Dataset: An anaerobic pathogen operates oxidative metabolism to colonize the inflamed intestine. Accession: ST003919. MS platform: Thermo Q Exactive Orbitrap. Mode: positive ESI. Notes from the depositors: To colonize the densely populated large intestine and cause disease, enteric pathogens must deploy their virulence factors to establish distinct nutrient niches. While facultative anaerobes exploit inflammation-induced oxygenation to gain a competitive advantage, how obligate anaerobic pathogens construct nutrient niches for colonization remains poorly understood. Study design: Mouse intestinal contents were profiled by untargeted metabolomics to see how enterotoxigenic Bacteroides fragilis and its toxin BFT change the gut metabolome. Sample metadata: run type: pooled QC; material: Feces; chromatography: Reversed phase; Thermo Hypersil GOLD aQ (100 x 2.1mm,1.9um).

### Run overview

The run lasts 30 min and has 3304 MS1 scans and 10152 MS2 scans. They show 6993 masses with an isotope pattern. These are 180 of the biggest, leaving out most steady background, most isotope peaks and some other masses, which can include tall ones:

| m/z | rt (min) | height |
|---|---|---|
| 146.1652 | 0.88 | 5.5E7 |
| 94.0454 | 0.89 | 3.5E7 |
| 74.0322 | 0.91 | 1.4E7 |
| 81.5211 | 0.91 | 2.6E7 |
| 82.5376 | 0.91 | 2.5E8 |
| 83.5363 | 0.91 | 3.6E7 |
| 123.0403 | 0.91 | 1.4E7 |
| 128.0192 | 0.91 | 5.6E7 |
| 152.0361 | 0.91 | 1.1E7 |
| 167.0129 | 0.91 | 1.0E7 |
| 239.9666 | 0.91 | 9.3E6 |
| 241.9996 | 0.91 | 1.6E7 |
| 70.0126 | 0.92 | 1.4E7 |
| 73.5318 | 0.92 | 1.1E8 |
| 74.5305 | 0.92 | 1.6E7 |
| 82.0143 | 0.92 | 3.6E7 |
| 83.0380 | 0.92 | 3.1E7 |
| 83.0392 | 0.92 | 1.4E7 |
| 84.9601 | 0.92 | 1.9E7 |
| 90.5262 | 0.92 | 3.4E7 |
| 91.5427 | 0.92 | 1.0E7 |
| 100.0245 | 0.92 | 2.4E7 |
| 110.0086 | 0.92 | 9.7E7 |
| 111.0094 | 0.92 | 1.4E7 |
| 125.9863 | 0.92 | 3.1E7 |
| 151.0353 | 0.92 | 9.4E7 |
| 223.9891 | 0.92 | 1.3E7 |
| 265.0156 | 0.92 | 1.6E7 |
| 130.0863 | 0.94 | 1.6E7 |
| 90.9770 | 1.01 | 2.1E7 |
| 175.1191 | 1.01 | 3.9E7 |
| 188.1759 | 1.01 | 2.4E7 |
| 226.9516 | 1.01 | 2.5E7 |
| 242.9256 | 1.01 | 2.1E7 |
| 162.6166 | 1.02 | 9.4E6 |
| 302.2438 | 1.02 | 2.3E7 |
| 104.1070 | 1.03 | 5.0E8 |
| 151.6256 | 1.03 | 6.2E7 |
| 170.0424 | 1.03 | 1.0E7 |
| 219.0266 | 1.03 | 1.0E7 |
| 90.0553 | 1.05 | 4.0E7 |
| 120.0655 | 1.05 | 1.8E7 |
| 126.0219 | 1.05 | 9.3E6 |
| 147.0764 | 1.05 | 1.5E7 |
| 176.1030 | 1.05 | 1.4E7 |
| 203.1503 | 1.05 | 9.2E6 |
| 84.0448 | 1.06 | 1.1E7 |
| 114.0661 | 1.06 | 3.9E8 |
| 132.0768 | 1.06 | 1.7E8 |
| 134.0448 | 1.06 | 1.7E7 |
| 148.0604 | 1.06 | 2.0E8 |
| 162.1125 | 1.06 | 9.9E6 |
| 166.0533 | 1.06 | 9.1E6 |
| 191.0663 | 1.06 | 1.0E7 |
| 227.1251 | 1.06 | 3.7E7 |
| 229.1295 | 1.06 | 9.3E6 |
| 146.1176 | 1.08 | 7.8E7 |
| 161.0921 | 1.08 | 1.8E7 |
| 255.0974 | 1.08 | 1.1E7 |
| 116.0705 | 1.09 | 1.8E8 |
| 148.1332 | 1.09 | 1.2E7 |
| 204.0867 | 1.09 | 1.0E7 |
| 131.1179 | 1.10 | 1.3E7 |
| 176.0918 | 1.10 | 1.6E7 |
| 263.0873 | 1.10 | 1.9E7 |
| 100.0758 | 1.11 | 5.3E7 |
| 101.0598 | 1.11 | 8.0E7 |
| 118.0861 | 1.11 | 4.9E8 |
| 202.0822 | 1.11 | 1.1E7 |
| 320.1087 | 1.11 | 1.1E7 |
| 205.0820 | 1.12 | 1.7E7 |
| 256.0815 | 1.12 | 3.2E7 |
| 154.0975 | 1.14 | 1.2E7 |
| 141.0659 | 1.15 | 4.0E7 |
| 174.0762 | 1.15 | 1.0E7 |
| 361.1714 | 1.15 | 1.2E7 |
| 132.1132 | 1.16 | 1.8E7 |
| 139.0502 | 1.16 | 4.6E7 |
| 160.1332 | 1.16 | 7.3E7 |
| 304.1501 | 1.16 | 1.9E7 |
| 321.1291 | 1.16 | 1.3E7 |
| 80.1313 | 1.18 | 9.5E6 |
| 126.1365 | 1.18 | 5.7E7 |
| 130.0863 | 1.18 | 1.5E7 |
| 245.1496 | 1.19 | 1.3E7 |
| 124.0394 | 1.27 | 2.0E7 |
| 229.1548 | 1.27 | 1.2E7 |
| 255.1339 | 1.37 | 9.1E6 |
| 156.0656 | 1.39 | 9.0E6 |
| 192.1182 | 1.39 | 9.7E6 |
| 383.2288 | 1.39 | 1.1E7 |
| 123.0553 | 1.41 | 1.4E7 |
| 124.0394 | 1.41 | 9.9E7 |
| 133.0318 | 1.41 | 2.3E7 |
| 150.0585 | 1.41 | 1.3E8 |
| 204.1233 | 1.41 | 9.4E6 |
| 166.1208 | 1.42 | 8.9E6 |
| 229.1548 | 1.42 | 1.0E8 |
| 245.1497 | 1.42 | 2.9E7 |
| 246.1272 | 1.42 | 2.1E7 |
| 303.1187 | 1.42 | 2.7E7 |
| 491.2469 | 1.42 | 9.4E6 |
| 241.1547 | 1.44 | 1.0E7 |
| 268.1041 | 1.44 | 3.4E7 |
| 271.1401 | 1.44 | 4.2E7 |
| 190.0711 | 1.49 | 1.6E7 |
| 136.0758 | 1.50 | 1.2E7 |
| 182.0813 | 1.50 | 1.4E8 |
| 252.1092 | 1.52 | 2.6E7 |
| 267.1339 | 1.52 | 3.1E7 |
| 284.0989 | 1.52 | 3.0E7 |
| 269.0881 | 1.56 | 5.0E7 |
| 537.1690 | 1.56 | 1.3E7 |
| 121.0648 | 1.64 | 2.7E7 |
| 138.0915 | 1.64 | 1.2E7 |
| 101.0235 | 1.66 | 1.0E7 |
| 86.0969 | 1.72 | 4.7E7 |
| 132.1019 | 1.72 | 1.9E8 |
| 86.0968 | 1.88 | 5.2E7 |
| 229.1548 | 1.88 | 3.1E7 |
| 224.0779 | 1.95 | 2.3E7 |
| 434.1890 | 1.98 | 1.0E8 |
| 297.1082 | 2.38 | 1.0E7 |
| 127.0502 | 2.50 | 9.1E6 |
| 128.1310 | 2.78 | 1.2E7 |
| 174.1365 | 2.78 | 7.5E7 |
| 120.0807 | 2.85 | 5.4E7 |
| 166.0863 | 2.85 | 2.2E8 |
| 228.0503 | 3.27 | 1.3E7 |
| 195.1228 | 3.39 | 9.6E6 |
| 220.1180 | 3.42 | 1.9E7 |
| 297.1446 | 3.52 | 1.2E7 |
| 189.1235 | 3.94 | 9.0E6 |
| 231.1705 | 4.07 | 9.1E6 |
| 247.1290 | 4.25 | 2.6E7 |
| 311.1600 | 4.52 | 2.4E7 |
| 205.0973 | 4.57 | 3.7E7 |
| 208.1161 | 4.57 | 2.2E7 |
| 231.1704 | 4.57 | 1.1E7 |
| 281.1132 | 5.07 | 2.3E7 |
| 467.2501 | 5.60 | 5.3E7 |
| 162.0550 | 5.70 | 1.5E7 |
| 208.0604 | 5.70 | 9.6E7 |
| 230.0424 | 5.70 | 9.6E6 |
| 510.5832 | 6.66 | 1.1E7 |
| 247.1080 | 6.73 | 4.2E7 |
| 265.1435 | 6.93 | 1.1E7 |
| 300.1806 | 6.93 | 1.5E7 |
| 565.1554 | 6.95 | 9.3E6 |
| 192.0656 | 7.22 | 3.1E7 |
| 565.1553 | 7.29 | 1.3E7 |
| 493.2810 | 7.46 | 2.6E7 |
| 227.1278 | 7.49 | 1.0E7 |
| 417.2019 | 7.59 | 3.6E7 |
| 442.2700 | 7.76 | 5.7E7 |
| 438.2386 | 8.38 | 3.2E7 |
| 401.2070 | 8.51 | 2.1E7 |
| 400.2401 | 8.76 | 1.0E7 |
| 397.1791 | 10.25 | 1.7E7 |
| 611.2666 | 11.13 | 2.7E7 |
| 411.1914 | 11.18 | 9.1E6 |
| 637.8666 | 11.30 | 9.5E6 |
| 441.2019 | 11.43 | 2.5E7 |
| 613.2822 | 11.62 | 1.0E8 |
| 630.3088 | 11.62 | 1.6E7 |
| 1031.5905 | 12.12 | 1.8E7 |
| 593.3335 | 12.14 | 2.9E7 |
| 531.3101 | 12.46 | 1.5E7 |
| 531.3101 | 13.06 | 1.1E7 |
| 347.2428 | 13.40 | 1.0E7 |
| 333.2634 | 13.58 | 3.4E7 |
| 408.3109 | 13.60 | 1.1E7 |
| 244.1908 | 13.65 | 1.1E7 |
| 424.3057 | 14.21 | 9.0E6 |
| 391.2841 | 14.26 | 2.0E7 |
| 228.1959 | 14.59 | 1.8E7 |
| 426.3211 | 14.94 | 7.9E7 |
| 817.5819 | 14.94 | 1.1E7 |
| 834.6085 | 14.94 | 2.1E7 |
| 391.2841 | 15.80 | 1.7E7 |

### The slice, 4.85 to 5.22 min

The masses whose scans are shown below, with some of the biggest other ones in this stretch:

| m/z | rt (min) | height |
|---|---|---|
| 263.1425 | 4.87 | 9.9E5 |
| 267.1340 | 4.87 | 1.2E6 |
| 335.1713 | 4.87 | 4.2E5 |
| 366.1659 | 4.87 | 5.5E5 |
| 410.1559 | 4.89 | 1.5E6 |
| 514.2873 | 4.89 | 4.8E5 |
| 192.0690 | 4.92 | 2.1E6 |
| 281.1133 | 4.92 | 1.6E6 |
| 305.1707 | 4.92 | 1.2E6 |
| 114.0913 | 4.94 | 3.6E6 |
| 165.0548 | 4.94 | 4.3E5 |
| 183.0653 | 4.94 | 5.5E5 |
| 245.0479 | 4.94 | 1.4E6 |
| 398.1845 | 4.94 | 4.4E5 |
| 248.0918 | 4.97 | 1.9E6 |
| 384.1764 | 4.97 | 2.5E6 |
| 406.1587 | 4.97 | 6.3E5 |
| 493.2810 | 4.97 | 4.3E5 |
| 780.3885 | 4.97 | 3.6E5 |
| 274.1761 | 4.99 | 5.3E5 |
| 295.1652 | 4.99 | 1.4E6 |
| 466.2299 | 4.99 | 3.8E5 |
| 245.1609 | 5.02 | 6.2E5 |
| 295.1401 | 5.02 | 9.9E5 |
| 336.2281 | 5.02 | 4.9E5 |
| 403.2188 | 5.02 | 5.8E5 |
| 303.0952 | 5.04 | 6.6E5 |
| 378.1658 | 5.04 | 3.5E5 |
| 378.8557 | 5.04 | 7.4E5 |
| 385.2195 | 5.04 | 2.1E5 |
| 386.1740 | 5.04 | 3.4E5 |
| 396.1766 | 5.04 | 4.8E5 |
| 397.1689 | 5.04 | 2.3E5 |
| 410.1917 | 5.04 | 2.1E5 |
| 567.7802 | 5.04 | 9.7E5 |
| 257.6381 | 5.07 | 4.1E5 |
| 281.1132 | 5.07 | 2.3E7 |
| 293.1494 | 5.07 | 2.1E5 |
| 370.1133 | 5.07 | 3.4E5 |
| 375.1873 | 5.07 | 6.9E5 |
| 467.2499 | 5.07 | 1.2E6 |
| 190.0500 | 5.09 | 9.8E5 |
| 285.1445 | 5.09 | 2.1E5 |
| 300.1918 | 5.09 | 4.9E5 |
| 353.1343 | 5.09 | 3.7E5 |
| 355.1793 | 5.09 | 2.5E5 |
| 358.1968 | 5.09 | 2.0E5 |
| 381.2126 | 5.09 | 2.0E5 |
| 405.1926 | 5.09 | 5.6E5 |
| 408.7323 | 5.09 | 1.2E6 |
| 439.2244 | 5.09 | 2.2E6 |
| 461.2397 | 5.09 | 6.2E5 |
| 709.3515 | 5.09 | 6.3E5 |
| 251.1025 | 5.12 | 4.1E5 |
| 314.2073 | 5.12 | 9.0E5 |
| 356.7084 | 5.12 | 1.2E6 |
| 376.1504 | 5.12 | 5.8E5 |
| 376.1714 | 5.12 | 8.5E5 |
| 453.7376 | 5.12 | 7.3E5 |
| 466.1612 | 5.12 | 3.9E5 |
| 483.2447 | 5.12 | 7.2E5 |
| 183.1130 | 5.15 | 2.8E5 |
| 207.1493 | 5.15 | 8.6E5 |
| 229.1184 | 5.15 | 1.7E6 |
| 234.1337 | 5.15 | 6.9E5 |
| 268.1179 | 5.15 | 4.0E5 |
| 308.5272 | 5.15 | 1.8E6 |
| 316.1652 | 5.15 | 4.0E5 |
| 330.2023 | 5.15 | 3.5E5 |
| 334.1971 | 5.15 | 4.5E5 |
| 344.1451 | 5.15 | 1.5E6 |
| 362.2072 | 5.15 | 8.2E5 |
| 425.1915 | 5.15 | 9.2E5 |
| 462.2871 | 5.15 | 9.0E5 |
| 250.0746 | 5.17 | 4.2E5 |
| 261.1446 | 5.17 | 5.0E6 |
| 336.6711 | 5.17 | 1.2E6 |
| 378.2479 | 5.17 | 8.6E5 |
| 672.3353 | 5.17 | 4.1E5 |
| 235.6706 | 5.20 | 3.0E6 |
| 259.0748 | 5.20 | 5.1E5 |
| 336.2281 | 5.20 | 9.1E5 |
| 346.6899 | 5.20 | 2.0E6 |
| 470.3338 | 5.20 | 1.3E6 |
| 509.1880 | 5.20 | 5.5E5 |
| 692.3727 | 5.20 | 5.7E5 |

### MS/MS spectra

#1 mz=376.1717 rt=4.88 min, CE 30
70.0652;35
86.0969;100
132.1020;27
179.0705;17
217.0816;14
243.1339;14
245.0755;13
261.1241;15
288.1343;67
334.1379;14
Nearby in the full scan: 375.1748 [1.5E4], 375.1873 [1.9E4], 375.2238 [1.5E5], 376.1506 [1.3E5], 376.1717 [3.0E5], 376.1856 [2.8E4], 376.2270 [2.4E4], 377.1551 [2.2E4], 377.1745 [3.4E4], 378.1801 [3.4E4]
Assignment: [M+H]+ of C15H25N3O8; a weak lead is Glu-Asp-Ile, CCC(C)C(NC(=O)C(CC(=O)O)NC(=O)C(N)CCC(=O)O)C(=O)O or something close to it.
Assigned peaks: 70.0652 C4H8N+; 86.0969 C5H12N+; 132.1020 C6H14NO2+; 179.0705 C10H11O3+ (loss of C5H15N3O5); 217.0816 C8H13N2O5+ (loss of C7H13NO3); 243.1339 C11H19N2O4+ (loss of C4H7NO4); 261.1241 C14H17N2O3+; 334.1379 C13H22N2O8+•

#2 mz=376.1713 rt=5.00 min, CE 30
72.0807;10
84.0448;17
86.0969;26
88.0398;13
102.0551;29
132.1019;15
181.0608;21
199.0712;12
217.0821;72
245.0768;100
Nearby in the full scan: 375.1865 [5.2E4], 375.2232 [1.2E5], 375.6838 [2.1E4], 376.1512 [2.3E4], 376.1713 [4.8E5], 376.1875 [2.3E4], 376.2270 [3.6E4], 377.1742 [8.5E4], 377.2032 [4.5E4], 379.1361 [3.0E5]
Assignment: Likely formula C15H25N3O8 ([M+H]+, ion C15H26N3O8+).
Assigned peaks: 72.0807 C4H10N+; 84.0448 C4H6NO+; 86.0969 C5H12N+; 88.0398 C3H6NO2+; 102.0551 C4H8NO2+; 132.1019 C6H14NO2+; 181.0608 C8H9N2O3+ (loss of C7H17NO5); 199.0712 C8H11N2O4+ (loss of C7H15NO4); 217.0821 C8H13N2O5+ (loss of C7H13NO3); 245.0768 C9H13N2O6+ (loss of C6H13NO2)
Possible structures for C15H25N3O8 [M+H]+ (probability): Asp-Glu-Leu, CC(C)CC(NC(=O)C(CCC(=O)O)NC(=O)C(N)CC(=O)O)C(=O)O, p=0.10; Asp-Glu-Ile, CCC(C)C(NC(=O)C(CCC(=O)O)NC(=O)C(N)CC(=O)O)C(=O)O, p=0.07; Glu-Asp-Ile, CCC(C)C(NC(=O)C(CC(=O)O)NC(=O)C(N)CCC(=O)O)C(=O)O, p=0.04; something else, p=0.79

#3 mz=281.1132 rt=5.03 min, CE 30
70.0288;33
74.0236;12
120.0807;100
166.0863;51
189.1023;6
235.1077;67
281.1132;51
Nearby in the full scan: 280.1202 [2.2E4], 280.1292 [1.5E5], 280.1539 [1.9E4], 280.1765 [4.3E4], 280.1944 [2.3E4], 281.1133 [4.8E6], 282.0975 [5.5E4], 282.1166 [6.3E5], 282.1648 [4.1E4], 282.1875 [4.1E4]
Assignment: [M+H]+ of C13H16N2O5; best candidate, uncertain: beta-aspartyl-phenylalanine, NC(CC(=O)NC(Cc1ccccc1)C(=O)O)C(=O)O.
Assigned peaks: 70.0288 C3H4NO+; 74.0236 C2H4NO2+; 120.0807 C8H10N+ (loss of C5H7NO5); 166.0863 C9H12NO2+ (loss of C4H5NO3); 189.1023 C11H13N2O+ (loss of C2H4O4); 235.1077 C12H15N2O3+ (loss of CH2O2); 281.1132 C13H17N2O5+ (precursor)
Possible structures for C13H16N2O5 [M+H]+ (probability): beta-aspartyl-phenylalanine, NC(CC(=O)NC(Cc1ccccc1)C(=O)O)C(=O)O, p=0.62; Asp-Phe, NC(CC(=O)O)C(=O)NC(Cc1ccccc1)C(=O)O, p=0.05; something else, p=0.33

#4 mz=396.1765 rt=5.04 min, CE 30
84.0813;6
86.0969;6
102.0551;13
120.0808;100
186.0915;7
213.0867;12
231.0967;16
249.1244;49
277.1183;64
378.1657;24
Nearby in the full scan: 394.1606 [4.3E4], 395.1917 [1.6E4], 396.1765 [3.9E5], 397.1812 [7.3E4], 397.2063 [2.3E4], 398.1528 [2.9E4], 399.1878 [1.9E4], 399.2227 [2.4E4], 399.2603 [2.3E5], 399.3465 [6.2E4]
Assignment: [M+H]+ of C18H25N3O7; a weak lead is Phe-Glu-Thr, CC(O)C(NC(=O)C(CCC(=O)O)NC(=O)C(N)Cc1ccccc1)C(=O)O or something close to it.
Assigned peaks: 84.0813 C5H10N+; 86.0969 C5H12N+; 102.0551 C4H8NO2+; 120.0808 C8H10N+; 186.0915 C12H12NO+; 213.0867 C9H13N2O4+ (loss of C9H13NO3); 249.1244 C13H17N2O3+ (loss of C5H9NO4); 277.1183 C14H17N2O4+ (loss of C4H9NO3); 378.1657 C18H24N3O6+ (loss of H2O)
Possible structures for C18H25N3O7 [M+H]+ (probability): Phe-Glu-Thr, CC(O)C(NC(=O)C(CCC(=O)O)NC(=O)C(N)Cc1ccccc1)C(=O)O, p=0.40; Glu-Phe-Thr, CC(O)C(NC(=O)C(Cc1ccccc1)NC(=O)C(N)CCC(=O)O)C(=O)O, p=0.20; something else, p=0.40

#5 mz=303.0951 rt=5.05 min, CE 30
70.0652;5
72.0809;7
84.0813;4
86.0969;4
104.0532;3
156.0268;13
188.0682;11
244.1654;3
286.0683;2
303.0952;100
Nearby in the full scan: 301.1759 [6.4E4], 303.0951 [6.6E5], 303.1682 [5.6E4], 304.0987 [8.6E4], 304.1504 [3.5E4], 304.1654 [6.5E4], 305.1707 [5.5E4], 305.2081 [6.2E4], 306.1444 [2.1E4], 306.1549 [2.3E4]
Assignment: Appears at about the same time as scan 3, and the two masses fit one molecule, C13H16N2O5, as [M+H]+ there and [M+Na]+ here. [M+Na]+ of C13H16N2O5; a weak lead is beta-aspartyl-phenylalanine, NC(CC(=O)NC(Cc1ccccc1)C(=O)O)C(=O)O or something close to it.
Assigned peaks: 70.0652 C4H8N+; 72.0809 C4H10N+; 84.0813 C5H10N+; 86.0969 C5H12N+; 156.0268 C4H7NNaO4+ (loss of C9H9NO); 188.0682 C9H11NNaO2+ (loss of C4H5NO3); 286.0683 C13H13NNaO5+ (loss of NH3); 303.0952 C13H16N2NaO5+ (precursor)
Possible structures for C13H16N2O5 [M+Na]+ (probability): beta-aspartyl-phenylalanine, NC(CC(=O)NC(Cc1ccccc1)C(=O)O)C(=O)O, p=0.27; Asp-Phe, NC(CC(=O)O)C(=O)NC(Cc1ccccc1)C(=O)O, p=0.03; something else, p=0.70

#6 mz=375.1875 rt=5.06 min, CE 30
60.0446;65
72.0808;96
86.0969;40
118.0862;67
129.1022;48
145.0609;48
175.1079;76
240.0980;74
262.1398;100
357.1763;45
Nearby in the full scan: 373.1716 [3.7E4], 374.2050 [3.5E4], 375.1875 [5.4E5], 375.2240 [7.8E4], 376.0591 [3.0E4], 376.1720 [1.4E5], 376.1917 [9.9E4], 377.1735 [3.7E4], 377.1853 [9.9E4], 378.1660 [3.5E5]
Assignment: Likely formula C15H26N4O7 ([M+H]+, ion C15H27N4O7+).
Assigned peaks: 60.0446 C2H6NO+; 72.0808 C4H10N+; 86.0969 C5H12N+; 118.0862 C5H12NO2+; 129.1022 C6H13N2O+; 145.0609 C5H9N2O3+; 175.1079 C7H15N2O3+; 240.0980 C10H14N3O4+ (loss of C5H13NO3); 262.1398 C10H20N3O5+ (loss of C5H7NO2); 357.1763 C15H25N4O6+ (loss of H2O)
Possible structures for C15H26N4O7 [M+H]+ (probability): CC(=O)NC(C)C(=O)NC(CO)C(=O)NCC(=O)NC(C(=O)O)C(C)C (in silico), p=0.20; something else, p=0.80

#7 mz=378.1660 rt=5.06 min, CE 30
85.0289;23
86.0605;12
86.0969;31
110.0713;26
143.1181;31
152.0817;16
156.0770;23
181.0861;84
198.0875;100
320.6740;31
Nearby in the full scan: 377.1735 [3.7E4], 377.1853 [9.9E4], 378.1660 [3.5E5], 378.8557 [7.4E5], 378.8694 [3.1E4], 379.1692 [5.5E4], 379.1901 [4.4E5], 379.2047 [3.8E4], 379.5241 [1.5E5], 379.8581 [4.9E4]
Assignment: Comes out with scan 4, which has this ion among its fragments, so it may be a piece broken off in the ion source. Without that clue: Ion formula C18H24N3O6+; adduct and structure open. This ion alone may not settle the call.
Assigned peaks: 85.0289 C4H5O2+; 86.0605 C4H8NO+; 86.0969 C5H12N+; 110.0713 C5H8N3+; 143.1181 C7H15N2O+; 152.0817 C7H10N3O+; 156.0770 C6H10N3O2+; 181.0861 C10H13O3+ (loss of C8H11N3O3); 198.0875 C8H12N3O3+ (loss of C10H12O3)

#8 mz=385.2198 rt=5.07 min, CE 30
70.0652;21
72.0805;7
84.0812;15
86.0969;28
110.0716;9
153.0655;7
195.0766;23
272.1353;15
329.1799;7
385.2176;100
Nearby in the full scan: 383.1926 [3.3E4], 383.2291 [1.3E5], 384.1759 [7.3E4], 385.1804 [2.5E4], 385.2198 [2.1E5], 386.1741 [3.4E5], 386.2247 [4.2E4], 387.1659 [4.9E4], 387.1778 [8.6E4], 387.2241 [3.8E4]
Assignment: Best ion formula, uncertain: C16H29N6O5+.
Assigned peaks: 70.0652 C4H8N+; 72.0805 C4H10N+; 84.0812 C5H10N+; 86.0969 C5H12N+; 110.0716 C5H8N3+; 153.0655 C7H9N2O2+; 195.0766 C9H11N2O3+ (loss of C7H18N4O2); 272.1353 C10H18N5O4+ (loss of C6H11NO); 385.2176 C16H29N6O5+ (precursor)

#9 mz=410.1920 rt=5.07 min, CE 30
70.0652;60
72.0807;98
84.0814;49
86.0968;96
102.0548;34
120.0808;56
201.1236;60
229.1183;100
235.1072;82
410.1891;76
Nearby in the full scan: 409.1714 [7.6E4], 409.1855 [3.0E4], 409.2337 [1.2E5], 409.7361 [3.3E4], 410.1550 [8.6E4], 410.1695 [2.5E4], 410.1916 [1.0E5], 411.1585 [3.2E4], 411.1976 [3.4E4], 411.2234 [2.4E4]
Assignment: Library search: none. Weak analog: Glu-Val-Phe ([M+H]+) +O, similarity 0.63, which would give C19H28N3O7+. Formula: undetermined. Fragments with one fitting formula: 120.0808 C8H10N+, 102.0548 C4H8NO2+, 86.0968 C5H12N+, 72.0807 C4H10N+, 70.0652 C4H8N+. The spectrum may be mixed.

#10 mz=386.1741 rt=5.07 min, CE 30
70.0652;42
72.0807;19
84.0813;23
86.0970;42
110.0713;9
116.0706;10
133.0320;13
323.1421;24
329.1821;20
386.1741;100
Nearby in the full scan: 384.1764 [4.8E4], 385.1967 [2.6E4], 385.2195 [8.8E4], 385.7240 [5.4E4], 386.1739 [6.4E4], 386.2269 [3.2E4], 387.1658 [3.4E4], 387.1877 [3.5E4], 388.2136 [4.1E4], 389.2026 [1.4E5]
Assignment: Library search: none. Formula: undetermined. Fragments with one fitting formula: 116.0706 C5H10NO2+, 110.0713 C5H8N3+, 86.0970 C5H12N+, 84.0813 C5H10N+, 72.0807 C4H10N+, 70.0652 C4H8N+. The spectrum may be mixed.

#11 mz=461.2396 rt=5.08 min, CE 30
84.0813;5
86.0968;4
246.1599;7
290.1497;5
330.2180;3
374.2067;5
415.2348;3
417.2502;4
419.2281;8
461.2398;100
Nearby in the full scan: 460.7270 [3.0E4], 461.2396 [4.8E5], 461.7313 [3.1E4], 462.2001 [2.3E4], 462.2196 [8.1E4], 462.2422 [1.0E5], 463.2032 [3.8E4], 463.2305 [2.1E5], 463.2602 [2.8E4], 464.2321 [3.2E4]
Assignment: Likely formula C23H32N4O6 ([M+H]+, ion C23H33N4O6+).
Assigned peaks: 84.0813 C5H10N+; 86.0968 C5H12N+; 246.1599 C14H20N3O+; 290.1497 C15H20N3O3+ (loss of C8H13NO3); 330.2180 C19H28N3O2+ (loss of C4H5NO4); 374.2067 C20H28N3O4+ (loss of C3H5NO2); 415.2348 C22H31N4O4+ (loss of CH2O2); 417.2502 C22H33N4O4+ (loss of CO2); 419.2281 C21H31N4O5+ (loss of C2H2O); 461.2398 C23H33N4O6+ (precursor)

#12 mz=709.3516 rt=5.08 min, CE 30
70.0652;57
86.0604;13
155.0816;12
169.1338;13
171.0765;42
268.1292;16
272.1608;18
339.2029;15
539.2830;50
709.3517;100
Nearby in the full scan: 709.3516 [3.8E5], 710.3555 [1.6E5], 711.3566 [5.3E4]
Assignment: Likely formula C31H48N8O11 ([M+H]+, ion C31H49N8O11+).
Assigned peaks: 70.0652 C4H8N+; 86.0604 C4H8NO+; 155.0816 C7H11N2O2+; 169.1338 C9H17N2O+; 171.0765 C7H11N2O3+; 268.1292 C12H18N3O4+; 272.1608 C12H22N3O4+; 339.2029 C16H27N4O4+; 539.2830 C24H39N6O8+ (loss of C7H10N2O3); 709.3517 C31H49N8O11+ (precursor)

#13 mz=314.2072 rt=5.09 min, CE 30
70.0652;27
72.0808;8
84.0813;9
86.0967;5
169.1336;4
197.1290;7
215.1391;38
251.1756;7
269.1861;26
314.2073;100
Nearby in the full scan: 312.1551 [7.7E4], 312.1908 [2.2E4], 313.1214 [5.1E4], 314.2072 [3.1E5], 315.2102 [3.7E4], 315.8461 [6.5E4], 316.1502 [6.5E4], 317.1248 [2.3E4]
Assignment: Likely formula C15H27N3O4 ([M+H]+, ion C15H28N3O4+).
Assigned peaks: 70.0652 C4H8N+; 72.0808 C4H10N+; 84.0813 C5H10N+; 86.0967 C5H12N+; 169.1336 C9H17N2O+ (loss of C6H11NO3); 197.1290 C10H17N2O2+ (loss of C5H11NO2); 215.1391 C10H19N2O3+ (loss of C5H9NO); 251.1756 C14H23N2O2+ (loss of CH5NO2); 269.1861 C14H25N2O3+ (loss of CH3NO); 314.2073 C15H28N3O4+ (precursor)

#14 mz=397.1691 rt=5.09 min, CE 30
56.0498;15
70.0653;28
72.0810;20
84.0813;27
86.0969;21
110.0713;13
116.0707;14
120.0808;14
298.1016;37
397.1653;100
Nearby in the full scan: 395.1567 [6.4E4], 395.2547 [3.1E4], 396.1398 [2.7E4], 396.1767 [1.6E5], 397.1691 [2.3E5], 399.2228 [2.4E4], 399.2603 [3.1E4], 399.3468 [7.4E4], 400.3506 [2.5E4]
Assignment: Comes out with scan 6, and the two masses fit one molecule, C15H26N4O7, as [M+H]+ there and [M+Na]+ here. Without that clue: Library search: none. Formula: undetermined. Fragments with one fitting formula: 120.0808 C8H10N+, 116.0707 C5H10NO2+, 110.0713 C5H8N3+, 86.0969 C5H12N+, 84.0813 C5H10N+, 72.0810 C4H10N+, 70.0653 C4H8N+, 56.0498 C3H6N+.

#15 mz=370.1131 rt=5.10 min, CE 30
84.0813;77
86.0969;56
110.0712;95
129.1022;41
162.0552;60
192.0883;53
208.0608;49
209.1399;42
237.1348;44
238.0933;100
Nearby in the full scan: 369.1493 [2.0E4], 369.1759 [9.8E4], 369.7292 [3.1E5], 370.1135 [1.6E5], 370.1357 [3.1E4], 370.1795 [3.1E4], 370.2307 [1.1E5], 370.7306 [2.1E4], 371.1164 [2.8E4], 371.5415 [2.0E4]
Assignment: Likely formula C16H19NO9 ([M+H]+, ion C16H20NO9+). This scan alone may not settle the call. The spectrum may be mixed.
Assigned peaks: 84.0813 C5H10N+; 86.0969 C5H12N+; 162.0552 C9H8NO2+; 208.0608 C10H10NO4+ (loss of C6H10O5); 238.0933 C8H16NO7+ (loss of C8H4O2)
Possible structures for C16H19NO9 [M+H]+ (probability): 7-hydroxy-2-oxindole-3-acetic acid beta-glucoside, O=C(O)CC1C(=O)Nc2c(OC3OC(CO)C(O)C(O)C3O)cccc21, p=0.19; something else, p=0.81

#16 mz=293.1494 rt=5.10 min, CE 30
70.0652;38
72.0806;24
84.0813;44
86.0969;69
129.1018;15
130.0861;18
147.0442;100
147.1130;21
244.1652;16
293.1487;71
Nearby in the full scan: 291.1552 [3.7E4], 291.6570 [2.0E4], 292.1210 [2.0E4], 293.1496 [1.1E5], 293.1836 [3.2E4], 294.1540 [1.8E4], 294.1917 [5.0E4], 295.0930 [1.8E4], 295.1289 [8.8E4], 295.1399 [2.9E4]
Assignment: Best ion formula, uncertain: C15H21N2O4+. This spectrum alone may not be enough to confirm it.
Assigned peaks: 70.0652 C4H8N+; 72.0806 C4H10N+; 84.0813 C5H10N+; 86.0969 C5H12N+; 129.1018 C6H13N2O+ (loss of C9H8O3); 130.0861 C6H12NO2+ (loss of C9H9NO2); 147.0442 C9H7O2+ (loss of C6H14N2O2); 147.1130 C6H15N2O2+ (loss of C9H6O2); 293.1487 C15H21N2O4+ (precursor)

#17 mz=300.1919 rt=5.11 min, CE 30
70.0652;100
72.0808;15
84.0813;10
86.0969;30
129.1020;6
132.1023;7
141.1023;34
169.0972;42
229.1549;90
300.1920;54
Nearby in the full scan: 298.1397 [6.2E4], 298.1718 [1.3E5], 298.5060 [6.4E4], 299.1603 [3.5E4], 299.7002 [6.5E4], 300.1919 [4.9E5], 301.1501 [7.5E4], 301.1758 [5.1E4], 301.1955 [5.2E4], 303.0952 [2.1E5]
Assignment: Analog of diprotin A (CCC(C)C(N)C(=O)N1CCCC1C(=O)NC(C(=O)O)C(C)CC); mass difference -42.0470, -C3H6. So [M+H]+ of C14H25N3O4.
Assigned peaks: 70.0652 C4H8N+; 72.0808 C4H10N+; 84.0813 C5H10N+; 86.0969 C5H12N+; 129.1020 C6H13N2O+ (loss of C8H13NO3); 132.1023 C6H14NO2+ (loss of C8H12N2O2); 141.1023 C7H13N2O+ (loss of C7H13NO3); 169.0972 C8H13N2O2+ (loss of C6H13NO2); 229.1549 C11H21N2O3+ (loss of C3H5NO); 300.1920 C14H26N3O4+ (precursor)

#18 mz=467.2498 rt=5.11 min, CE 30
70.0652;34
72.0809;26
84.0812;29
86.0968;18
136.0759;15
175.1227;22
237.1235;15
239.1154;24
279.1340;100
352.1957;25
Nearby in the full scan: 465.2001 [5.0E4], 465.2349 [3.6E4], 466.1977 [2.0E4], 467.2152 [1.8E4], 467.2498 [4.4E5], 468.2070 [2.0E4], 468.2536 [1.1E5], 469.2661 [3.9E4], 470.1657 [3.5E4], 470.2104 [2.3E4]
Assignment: Best ion formula, uncertain: C22H35N4O7+. This scan alone may not settle the call.
Assigned peaks: 70.0652 C4H8N+; 72.0809 C4H10N+; 84.0812 C5H10N+; 86.0968 C5H12N+; 136.0759 C8H10NO+; 175.1227 C11H15N2+; 237.1235 C12H17N2O3+; 239.1154 C12H17NO4+•; 279.1340 C14H19N2O4+ (loss of C8H16N2O3)

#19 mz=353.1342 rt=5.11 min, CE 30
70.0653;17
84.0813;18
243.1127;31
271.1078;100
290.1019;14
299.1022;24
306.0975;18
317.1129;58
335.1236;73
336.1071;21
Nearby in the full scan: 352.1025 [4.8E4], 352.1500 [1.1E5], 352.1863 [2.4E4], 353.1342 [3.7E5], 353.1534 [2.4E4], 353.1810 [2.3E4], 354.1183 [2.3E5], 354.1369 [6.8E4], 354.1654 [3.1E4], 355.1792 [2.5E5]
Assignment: Ion formula C16H21N2O7+; adduct and structure open.
Assigned peaks: 70.0653 C4H8N+; 84.0813 C5H10N+; 243.1127 C14H15N2O2+ (loss of C2H6O5); 271.1078 C15H15N2O3+; 290.1019 C15H16NO5+ (loss of CH5NO2); 299.1022 C16H15N2O4+ (loss of 3 H2O); 306.0975 C15H16NO6+ (loss of CH5NO); 317.1129 C16H17N2O5+ (loss of 2 H2O); 335.1236 C16H19N2O6+ (loss of H2O); 336.1071 C16H18NO7+ (loss of NH3)

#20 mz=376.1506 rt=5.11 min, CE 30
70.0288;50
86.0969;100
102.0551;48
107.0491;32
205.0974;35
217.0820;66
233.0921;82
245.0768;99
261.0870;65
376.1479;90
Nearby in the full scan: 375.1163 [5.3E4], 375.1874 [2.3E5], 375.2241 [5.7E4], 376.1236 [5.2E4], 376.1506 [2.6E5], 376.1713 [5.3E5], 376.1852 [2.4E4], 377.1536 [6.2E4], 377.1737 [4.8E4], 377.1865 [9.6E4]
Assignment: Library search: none. Tentative formulas, best first: C18H22N3O6+ 0.86. Top candidate: [M+H]+ of C18H21N3O6. Assuming C18H22N3O6+: fragments: 261.0870 C13H13N2O4+, 245.0768 C9H13N2O6+, 233.0921 C12H13N2O3+, 217.0820 C8H13N2O5+, 205.0974 C11H13N2O2+, 107.0491 C7H7O+, 102.0551 C4H8NO2+, 86.0969 C5H12N+, 70.0288 C3H4NO+. The spectrum may be mixed.

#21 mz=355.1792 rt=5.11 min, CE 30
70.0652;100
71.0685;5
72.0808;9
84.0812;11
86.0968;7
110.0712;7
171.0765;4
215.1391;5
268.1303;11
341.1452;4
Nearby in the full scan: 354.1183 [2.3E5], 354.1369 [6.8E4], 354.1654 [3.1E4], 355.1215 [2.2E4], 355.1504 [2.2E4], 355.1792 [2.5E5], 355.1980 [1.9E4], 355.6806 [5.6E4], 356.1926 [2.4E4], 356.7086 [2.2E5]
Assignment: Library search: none. Formula: undetermined. Fragments with one fitting formula: 110.0712 C5H8N3+, 86.0968 C5H12N+, 84.0812 C5H10N+, 72.0808 C4H10N+, 70.0652 C4H8N+.

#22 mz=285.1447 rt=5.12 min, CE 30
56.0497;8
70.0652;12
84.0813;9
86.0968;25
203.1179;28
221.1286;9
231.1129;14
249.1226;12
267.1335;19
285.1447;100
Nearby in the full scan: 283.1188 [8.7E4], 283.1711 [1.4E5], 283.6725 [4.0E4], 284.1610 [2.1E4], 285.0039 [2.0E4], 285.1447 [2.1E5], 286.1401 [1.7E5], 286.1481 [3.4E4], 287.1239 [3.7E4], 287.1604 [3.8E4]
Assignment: Likely formula C13H20N2O5 ([M+H]+, ion C13H21N2O5+).
Assigned peaks: 56.0497 C3H6N+; 70.0652 C4H8N+; 84.0813 C5H10N+; 86.0968 C5H12N+ (loss of C8H9NO5); 203.1179 C12H15N2O+; 221.1286 C12H17N2O2+ (loss of CH2O2 + H2O); 231.1129 C13H15N2O2+ (loss of 3 H2O); 267.1335 C13H19N2O4+ (loss of H2O); 285.1447 C13H21N2O5+ (precursor)

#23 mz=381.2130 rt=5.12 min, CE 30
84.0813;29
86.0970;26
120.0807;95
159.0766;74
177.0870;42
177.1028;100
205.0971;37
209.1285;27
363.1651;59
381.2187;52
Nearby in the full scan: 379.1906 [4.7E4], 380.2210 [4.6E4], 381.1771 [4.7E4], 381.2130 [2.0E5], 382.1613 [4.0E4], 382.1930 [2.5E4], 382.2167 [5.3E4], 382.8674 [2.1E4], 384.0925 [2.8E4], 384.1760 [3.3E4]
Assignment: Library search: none. Formula: undetermined. Fragments with one fitting formula: 159.0766 C6H11N2O3+, 120.0807 C8H10N+, 86.0970 C5H12N+, 84.0813 C5H10N+.

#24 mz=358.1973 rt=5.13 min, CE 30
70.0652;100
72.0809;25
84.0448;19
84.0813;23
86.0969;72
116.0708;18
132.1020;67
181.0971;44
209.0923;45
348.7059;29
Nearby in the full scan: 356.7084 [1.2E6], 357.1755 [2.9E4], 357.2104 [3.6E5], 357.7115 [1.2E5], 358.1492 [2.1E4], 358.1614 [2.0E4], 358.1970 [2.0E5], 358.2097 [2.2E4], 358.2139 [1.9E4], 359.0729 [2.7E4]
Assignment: Likely formula C16H27N3O6 ([M+H]+, ion C16H28N3O6+).
Assigned peaks: 70.0652 C4H8N+; 72.0809 C4H10N+; 84.0448 C4H6NO+; 84.0813 C5H10N+; 86.0969 C5H12N+; 116.0708 C5H10NO2+; 132.1020 C6H14NO2+; 181.0971 C9H13N2O2+ (loss of C7H15NO4); 209.0923 C10H13N2O3+ (loss of C6H15NO3)
Possible structures for C16H27N3O6 [M+H]+ (probability): Glu-Pro-Ile, CCC(C)C(NC(=O)C1CCCN1C(=O)C(N)CCC(=O)O)C(=O)O, p=0.15; Glu-Pro-Leu, CC(C)CC(NC(=O)C1CCCN1C(=O)C(N)CCC(=O)O)C(=O)O, p=0.08; Glu-Ile-Pro, CCC(C)C(NC(=O)C(N)CCC(=O)O)C(=O)N1CCCC1C(=O)O, p=0.06; something else, p=0.71

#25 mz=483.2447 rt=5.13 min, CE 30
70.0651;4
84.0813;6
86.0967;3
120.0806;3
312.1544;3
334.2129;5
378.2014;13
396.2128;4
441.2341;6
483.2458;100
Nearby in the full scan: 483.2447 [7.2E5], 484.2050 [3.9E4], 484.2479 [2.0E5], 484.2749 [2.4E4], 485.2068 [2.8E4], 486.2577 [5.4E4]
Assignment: Likely formula C22H34N4O8 ([M+H]+, ion C22H35N4O8+).
Assigned peaks: 70.0651 C4H8N+; 84.0813 C5H10N+; 86.0967 C5H12N+; 120.0806 C8H10N+; 334.2129 C18H28N3O3+ (loss of C4H7NO5); 396.2128 C19H30N3O6+ (loss of C3H5NO2); 441.2341 C20H33N4O7+ (loss of C2H2O); 483.2458 C22H35N4O8+ (precursor)

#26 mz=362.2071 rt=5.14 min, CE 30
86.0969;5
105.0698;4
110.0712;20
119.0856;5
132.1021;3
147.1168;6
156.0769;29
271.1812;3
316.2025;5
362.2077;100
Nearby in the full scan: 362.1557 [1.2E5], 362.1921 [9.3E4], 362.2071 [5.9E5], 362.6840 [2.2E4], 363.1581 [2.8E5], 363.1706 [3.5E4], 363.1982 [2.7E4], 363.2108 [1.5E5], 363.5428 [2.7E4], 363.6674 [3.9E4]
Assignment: Best ion formula, uncertain: C19H28N3O4+.
Assigned peaks: 86.0969 C5H12N+; 105.0698 C8H9+; 110.0712 C5H8N3+; 119.0856 C9H11+; 132.1021 C6H14NO2+; 147.1168 C11H15+; 156.0769 C6H10N3O2+; 271.1812 C17H23N2O+ (loss of C2H5NO3); 316.2025 C18H26N3O2+ (loss of CH2O2); 362.2077 C19H28N3O4+ (precursor)

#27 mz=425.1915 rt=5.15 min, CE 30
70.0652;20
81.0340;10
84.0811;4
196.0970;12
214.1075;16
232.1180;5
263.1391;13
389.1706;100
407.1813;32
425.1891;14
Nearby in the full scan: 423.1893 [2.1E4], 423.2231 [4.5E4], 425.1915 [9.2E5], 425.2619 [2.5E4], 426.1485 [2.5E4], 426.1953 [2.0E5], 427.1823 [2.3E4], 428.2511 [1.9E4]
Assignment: Likely formula C20H28N2O8 ([M+H]+, ion C20H29N2O8+).
Assigned peaks: 70.0652 C4H8N+; 81.0340 C5H5O+; 84.0811 C5H10N+; 196.0970 C10H14NO3+; 214.1075 C10H16NO4+; 232.1180 C10H18NO5+ (loss of C10H11NO3); 263.1391 C14H19N2O3+ (loss of C6H10O5); 389.1706 C20H25N2O6+ (loss of 2 H2O); 407.1813 C20H27N2O7+ (loss of H2O); 425.1891 C20H29N2O8+ (precursor)
Possible structures for C20H28N2O8 [M+H]+ (probability): O=C(O)C(Cc1ccccc1)NC(=O)C1CCCN1CC(=O)C(O)C(O)C(O)CO (in silico), p=0.10; O=C(O)C(Cc1ccccc1)NC(=O)C1CCCN1CC1(O)OC(CO)C(O)C1O (in silico), p=0.09; something else, p=0.81

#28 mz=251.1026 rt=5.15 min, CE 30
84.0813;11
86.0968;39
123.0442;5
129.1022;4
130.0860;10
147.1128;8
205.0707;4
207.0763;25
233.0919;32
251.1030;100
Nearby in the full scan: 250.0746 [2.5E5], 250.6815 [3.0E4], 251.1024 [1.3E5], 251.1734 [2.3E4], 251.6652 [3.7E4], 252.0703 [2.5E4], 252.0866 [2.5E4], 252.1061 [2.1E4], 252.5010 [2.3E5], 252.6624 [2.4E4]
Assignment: Ion formula C12H15N2O4+; adduct and structure open. The spectrum may be mixed.
Assigned peaks: 84.0813 C5H10N+ (loss of C7H5NO4); 123.0442 C7H7O2+ (loss of C5H8N2O2); 130.0860 C6H12NO2+ (loss of C6H3NO2); 207.0763 C10H11N2O3+ (loss of C2H4O); 233.0919 C12H13N2O3+ (loss of H2O); 251.1030 C12H15N2O4+ (precursor)

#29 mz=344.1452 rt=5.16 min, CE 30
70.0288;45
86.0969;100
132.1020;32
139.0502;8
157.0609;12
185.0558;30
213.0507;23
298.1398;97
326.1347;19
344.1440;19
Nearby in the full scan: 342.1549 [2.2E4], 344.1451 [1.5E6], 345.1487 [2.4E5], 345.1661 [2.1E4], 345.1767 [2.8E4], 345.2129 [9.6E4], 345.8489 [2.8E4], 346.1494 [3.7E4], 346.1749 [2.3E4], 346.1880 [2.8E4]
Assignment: Ion formula C14H22N3O7+; adduct and structure open. This ion alone may not settle the call.
Assigned peaks: 70.0288 C3H4NO+; 86.0969 C5H12N+; 132.1020 C6H14NO2+; 139.0502 C6H7N2O2+; 157.0609 C6H9N2O3+ (loss of C8H13NO4); 185.0558 C7H9N2O4+ (loss of C7H13NO3); 213.0507 C8H9N2O5+ (loss of C6H13NO2); 298.1398 C13H20N3O5+ (loss of CH2O2); 326.1347 C14H20N3O6+ (loss of H2O); 344.1440 C14H22N3O7+ (precursor)

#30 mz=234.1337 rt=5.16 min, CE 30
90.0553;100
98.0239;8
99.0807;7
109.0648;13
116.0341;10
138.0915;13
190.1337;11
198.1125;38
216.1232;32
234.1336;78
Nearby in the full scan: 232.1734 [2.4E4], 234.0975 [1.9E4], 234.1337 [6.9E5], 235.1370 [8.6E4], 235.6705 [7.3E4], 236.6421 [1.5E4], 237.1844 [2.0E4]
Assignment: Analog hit: pantothenic acid | CC(C)(CO)C(O)C(=O)NCCC(=O)O | [M+H]+ | delta +14.0157 | +CH2. Ion C10H20NO5+, neutral C10H19NO5. The scaffold is a hypothesis.
Assigned peaks: 90.0553 C3H8NO2+ (loss of C7H12O3); 98.0239 C4H4NO2+; 99.0807 C6H11O+ (loss of C4H9NO4); 109.0648 C7H9O+; 116.0341 C4H6NO3+ (loss of C6H14O2); 138.0915 C8H12NO+; 198.1125 C10H16NO3+ (loss of 2 H2O); 216.1232 C10H18NO4+ (loss of H2O); 234.1336 C10H20NO5+ (precursor)

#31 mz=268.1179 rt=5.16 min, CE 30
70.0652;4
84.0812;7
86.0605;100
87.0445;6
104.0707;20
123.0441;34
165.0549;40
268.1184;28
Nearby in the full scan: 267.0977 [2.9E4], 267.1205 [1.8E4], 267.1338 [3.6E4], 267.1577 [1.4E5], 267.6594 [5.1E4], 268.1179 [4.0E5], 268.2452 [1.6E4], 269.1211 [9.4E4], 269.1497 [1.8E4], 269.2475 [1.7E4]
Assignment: Likely formula C13H17NO5 ([M+H]+, ion C13H18NO5+).
Assigned peaks: 70.0652 C4H8N+ (loss of C9H10O5); 84.0812 C5H10N+ (loss of C8H8O5); 86.0605 C4H8NO+ (loss of C9H10O4); 87.0445 C4H7O2+ (loss of C9H11NO3); 104.0707 C4H10NO2+ (loss of C9H8O3); 123.0441 C7H7O2+ (loss of C6H11NO3); 165.0549 C9H9O3+ (loss of C4H9NO2); 268.1184 C13H18NO5+ (precursor)
Possible structures for C13H17NO5 [M+H]+ (probability): O=C(O)CCCNC(=O)CCc1ccc(O)c(O)c1 (in silico), p=0.22; something else, p=0.78

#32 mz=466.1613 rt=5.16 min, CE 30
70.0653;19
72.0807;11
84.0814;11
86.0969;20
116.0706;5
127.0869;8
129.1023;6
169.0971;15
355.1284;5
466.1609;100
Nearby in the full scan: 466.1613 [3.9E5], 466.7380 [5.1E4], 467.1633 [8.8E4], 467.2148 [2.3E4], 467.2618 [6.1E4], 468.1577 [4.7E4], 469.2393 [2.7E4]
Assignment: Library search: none. Tentative formulas, best first: C24H24N3O7+ 0.74. Top candidate: [M+H]+ of C24H23N3O7. Assuming C24H24N3O7+: assigned ions: 355.1284 C19H19N2O5+, 169.0971 C8H13N2O2+, 129.1023 C6H13N2O+, 127.0869 C6H11N2O+, 116.0706 C5H10NO2+, 86.0969 C5H12N+, 84.0814 C5H10N+, 72.0807 C4H10N+, 70.0653 C4H8N+.

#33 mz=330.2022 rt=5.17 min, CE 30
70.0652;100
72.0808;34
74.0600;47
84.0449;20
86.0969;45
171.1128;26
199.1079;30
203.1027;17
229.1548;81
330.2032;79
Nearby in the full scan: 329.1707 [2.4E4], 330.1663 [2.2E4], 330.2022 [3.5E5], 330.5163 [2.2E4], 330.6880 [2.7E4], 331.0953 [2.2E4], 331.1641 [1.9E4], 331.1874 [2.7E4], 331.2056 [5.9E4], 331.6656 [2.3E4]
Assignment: Likely formula C15H27N3O5 ([M+H]+, ion C15H28N3O5+).
Assigned peaks: 70.0652 C4H8N+; 72.0808 C4H10N+; 74.0600 C3H8NO+; 84.0449 C4H6NO+; 86.0969 C5H12N+; 171.1128 C8H15N2O2+ (loss of C7H13NO3); 199.1079 C9H15N2O3+ (loss of C6H13NO2); 203.1027 C8H15N2O4+ (loss of C7H13NO); 229.1548 C11H21N2O3+ (loss of C4H7NO2); 330.2032 C15H28N3O5+ (precursor)
Possible structures for C15H27N3O5 [M+H]+ (probability): Thr-Ile-Pro, CCC(C)C(NC(=O)C(N)C(C)O)C(=O)N1CCCC1C(=O)O, p=0.18; Thr-Pro-Ile, CCC(C)C(NC(=O)C1CCCN1C(=O)C(N)C(C)O)C(=O)O, p=0.04; something else, p=0.78

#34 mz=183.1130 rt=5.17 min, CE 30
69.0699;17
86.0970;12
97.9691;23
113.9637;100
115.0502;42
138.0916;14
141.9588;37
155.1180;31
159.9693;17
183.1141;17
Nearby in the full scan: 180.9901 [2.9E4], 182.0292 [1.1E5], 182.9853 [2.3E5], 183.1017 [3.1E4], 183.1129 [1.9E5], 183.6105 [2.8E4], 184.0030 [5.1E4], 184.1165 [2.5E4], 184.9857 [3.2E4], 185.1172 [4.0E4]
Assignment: Ion formula C9H15N2O2+; adduct and structure open. May be an in-source fragment. Some main peaks are unassigned, so the spectrum may be mixed. The spectrum may be mixed.

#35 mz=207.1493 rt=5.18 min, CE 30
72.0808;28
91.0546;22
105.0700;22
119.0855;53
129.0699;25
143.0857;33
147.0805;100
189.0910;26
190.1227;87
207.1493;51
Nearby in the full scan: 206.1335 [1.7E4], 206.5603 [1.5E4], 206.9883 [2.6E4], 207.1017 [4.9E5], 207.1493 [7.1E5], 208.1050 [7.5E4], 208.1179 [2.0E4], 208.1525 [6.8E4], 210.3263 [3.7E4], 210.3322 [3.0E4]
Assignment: Likely formula C12H18N2O ([M+H]+, ion C12H19N2O+).
Assigned peaks: 72.0808 C4H10N+ (loss of C8H9NO); 91.0546 C7H7+ (loss of C5H12N2O); 105.0700 C8H9+ (loss of C4H10N2O); 119.0855 C9H11+ (loss of C3H8N2O); 129.0699 C10H9+; 143.0857 C11H11+; 147.0805 C10H11O+ (loss of C2H8N2); 190.1227 C12H16NO+ (loss of NH3); 207.1493 C12H19N2O+ (precursor)
Possible structures for C12H18N2O [M+H]+ (probability): N-(4-aminobutyl)-2-phenylacetamide, NCCCCNC(=O)Cc1ccccc1 (in silico), p=0.10; something else, p=0.90

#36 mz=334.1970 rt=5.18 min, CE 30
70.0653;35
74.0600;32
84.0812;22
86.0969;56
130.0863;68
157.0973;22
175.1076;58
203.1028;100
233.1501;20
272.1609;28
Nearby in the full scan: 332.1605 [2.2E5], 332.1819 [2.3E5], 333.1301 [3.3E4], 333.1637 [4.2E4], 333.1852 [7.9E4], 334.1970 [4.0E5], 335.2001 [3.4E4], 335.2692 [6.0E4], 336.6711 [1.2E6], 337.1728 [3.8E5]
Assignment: [M+H]+ of C14H27N3O6; a weak lead is Thr-Thr-Leu, CC(C)CC(NC(=O)C(NC(=O)C(N)C(C)O)C(C)O)C(=O)O or something close to it.
Assigned peaks: 70.0653 C4H8N+; 74.0600 C3H8NO+; 84.0812 C5H10N+; 86.0969 C5H12N+; 130.0863 C6H12NO2+; 157.0973 C7H13N2O2+ (loss of C7H15NO4); 175.1076 C7H15N2O3+ (loss of C7H13NO3); 203.1028 C8H15N2O4+ (loss of C6H13NO2); 233.1501 C10H21N2O4+ (loss of C4H7NO2); 272.1609 C12H22N3O4+ (loss of C2H6O2)
Possible structures for C14H27N3O6 [M+H]+ (probability): Thr-Thr-Leu, CC(C)CC(NC(=O)C(NC(=O)C(N)C(C)O)C(C)O)C(=O)O, p=0.15; Thr-Thr-Ile, CCC(C)C(NC(=O)C(NC(=O)C(N)C(C)O)C(C)O)C(=O)O, p=0.11; something else, p=0.74

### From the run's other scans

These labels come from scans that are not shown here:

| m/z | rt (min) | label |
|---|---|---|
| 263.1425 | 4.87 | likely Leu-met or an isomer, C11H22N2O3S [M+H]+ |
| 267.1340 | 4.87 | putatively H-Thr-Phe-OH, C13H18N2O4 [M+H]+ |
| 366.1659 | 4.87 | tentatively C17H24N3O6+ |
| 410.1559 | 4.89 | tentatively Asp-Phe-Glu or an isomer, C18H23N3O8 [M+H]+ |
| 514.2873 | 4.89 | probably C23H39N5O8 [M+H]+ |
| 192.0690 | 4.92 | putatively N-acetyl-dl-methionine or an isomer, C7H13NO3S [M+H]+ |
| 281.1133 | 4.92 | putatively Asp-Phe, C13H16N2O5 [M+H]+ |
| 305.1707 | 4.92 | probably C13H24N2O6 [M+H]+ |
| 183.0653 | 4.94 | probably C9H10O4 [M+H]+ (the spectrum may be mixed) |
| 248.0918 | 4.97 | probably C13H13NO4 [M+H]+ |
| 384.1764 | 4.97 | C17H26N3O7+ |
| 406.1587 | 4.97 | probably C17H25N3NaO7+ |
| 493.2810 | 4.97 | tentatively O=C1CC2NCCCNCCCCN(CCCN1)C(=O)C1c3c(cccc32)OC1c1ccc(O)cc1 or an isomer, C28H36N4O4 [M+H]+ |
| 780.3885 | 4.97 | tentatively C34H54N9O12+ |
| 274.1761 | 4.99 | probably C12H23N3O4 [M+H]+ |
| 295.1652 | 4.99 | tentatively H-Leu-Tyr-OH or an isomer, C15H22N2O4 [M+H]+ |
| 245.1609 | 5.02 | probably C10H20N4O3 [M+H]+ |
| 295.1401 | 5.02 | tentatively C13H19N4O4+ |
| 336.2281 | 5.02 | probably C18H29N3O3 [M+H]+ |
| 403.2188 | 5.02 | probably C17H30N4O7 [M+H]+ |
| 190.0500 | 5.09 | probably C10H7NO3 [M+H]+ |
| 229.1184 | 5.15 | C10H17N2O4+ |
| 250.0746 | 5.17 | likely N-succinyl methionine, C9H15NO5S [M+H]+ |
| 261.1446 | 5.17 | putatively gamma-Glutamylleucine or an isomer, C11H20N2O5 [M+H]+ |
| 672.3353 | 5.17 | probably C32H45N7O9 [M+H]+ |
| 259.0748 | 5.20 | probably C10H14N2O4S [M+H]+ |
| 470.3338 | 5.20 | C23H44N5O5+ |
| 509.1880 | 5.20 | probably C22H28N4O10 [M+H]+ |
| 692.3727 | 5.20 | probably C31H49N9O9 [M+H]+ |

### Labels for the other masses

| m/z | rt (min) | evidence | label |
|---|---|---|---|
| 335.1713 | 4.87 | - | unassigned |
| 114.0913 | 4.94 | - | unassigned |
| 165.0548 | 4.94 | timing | probably [M+H-H2O]+ of the molecule that gives 183.0653 (C9H10O4) |
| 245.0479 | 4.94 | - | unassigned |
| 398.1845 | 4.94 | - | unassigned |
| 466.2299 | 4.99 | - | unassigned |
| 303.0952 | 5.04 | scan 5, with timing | probably [M+Na]+ of the molecule that gives 281.1132 (tentatively beta-aspartyl-phenylalanine) |
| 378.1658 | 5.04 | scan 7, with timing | C18H24N3O6+, probably an in-source fragment of the molecule that gives 396.1766 (tentatively Phe-Glu-Thr or an isomer) |
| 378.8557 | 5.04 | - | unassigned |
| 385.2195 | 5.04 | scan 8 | tentatively C16H29N6O5+ |
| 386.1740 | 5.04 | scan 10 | unassigned |
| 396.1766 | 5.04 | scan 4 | tentatively Phe-Glu-Thr or an isomer, C18H25N3O7 [M+H]+ |
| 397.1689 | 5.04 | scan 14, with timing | probably [M+Na]+ of the molecule that gives 375.1873 (C15H26N4O7) |
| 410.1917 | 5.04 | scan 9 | unassigned |
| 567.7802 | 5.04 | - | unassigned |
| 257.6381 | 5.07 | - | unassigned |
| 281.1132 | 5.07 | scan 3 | tentatively beta-aspartyl-phenylalanine, C13H16N2O5 [M+H]+ |
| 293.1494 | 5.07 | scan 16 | tentatively C15H21N2O4+ |
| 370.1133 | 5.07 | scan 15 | probably C16H19NO9 [M+H]+ (the spectrum may be mixed) |
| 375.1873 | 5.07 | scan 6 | probably C15H26N4O7 [M+H]+ |
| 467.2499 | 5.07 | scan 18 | tentatively C22H35N4O7+ |
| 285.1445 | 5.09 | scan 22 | probably C13H20N2O5 [M+H]+ |
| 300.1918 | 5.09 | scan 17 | probably C14H25N3O4 [M+H]+ |
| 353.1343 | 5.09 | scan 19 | C16H21N2O7+ |
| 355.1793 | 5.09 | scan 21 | unassigned |
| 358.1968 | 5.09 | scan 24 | probably C16H27N3O6 [M+H]+ |
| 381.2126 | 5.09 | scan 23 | unassigned |
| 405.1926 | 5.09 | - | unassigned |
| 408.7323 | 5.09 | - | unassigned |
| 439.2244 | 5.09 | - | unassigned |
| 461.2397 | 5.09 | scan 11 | probably C23H32N4O6 [M+H]+ |
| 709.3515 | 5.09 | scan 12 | probably C31H48N8O11 [M+H]+ |
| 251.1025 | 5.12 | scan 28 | C12H15N2O4+ (the spectrum may be mixed) |
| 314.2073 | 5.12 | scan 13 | probably C15H27N3O4 [M+H]+ |
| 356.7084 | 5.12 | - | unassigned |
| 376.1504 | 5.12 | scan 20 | unassigned |
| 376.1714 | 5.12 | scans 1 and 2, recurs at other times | tentatively Glu-Asp-Ile or an isomer, C15H25N3O8 [M+H]+ (perhaps background, or a peak's tail) |
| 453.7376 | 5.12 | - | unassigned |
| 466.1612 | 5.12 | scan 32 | unassigned |
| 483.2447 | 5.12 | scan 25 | probably C22H34N4O8 [M+H]+ |
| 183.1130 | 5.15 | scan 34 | probably C9H15N2O2+ (the spectrum may be mixed) |
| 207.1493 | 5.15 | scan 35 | probably C12H18N2O [M+H]+ |
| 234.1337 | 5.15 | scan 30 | probably C10H19NO5 [M+H]+ |
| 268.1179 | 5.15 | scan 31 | probably C13H17NO5 [M+H]+ |
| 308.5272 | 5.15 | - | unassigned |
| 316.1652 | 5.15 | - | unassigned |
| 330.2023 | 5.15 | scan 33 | probably C15H27N3O5 [M+H]+ |
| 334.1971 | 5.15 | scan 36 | tentatively Thr-Thr-Leu or an isomer, C14H27N3O6 [M+H]+ |
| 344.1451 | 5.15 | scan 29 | probably C14H22N3O7+ |
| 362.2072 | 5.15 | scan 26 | tentatively C19H28N3O4+ |
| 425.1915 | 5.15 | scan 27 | probably C20H28N2O8 [M+H]+ |
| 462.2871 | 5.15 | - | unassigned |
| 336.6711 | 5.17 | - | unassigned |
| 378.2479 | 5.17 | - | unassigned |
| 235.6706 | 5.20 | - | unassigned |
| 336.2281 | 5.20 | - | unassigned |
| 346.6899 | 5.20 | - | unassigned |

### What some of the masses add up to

- At 4.94 min, 2 masses probably come from one molecule, C9H10O4: 183.0653 [M+H]+ and 165.0548 [M+H-H2O]+.
- At 5.04 min, 2 masses probably come from one molecule, tentatively Phe-Glu-Thr or an isomer (C18H25N3O7): 396.1766 [M+H]+ and 378.1658 fragment.
- At 5.07 min, 2 masses probably come from one molecule, tentatively beta-aspartyl-phenylalanine (C13H16N2O5): 281.1132 [M+H]+ and 303.0952 [M+Na]+.
- At 5.07 min, 2 masses probably come from one molecule, C15H26N4O7: 375.1873 [M+H]+ and 397.1689 [M+Na]+.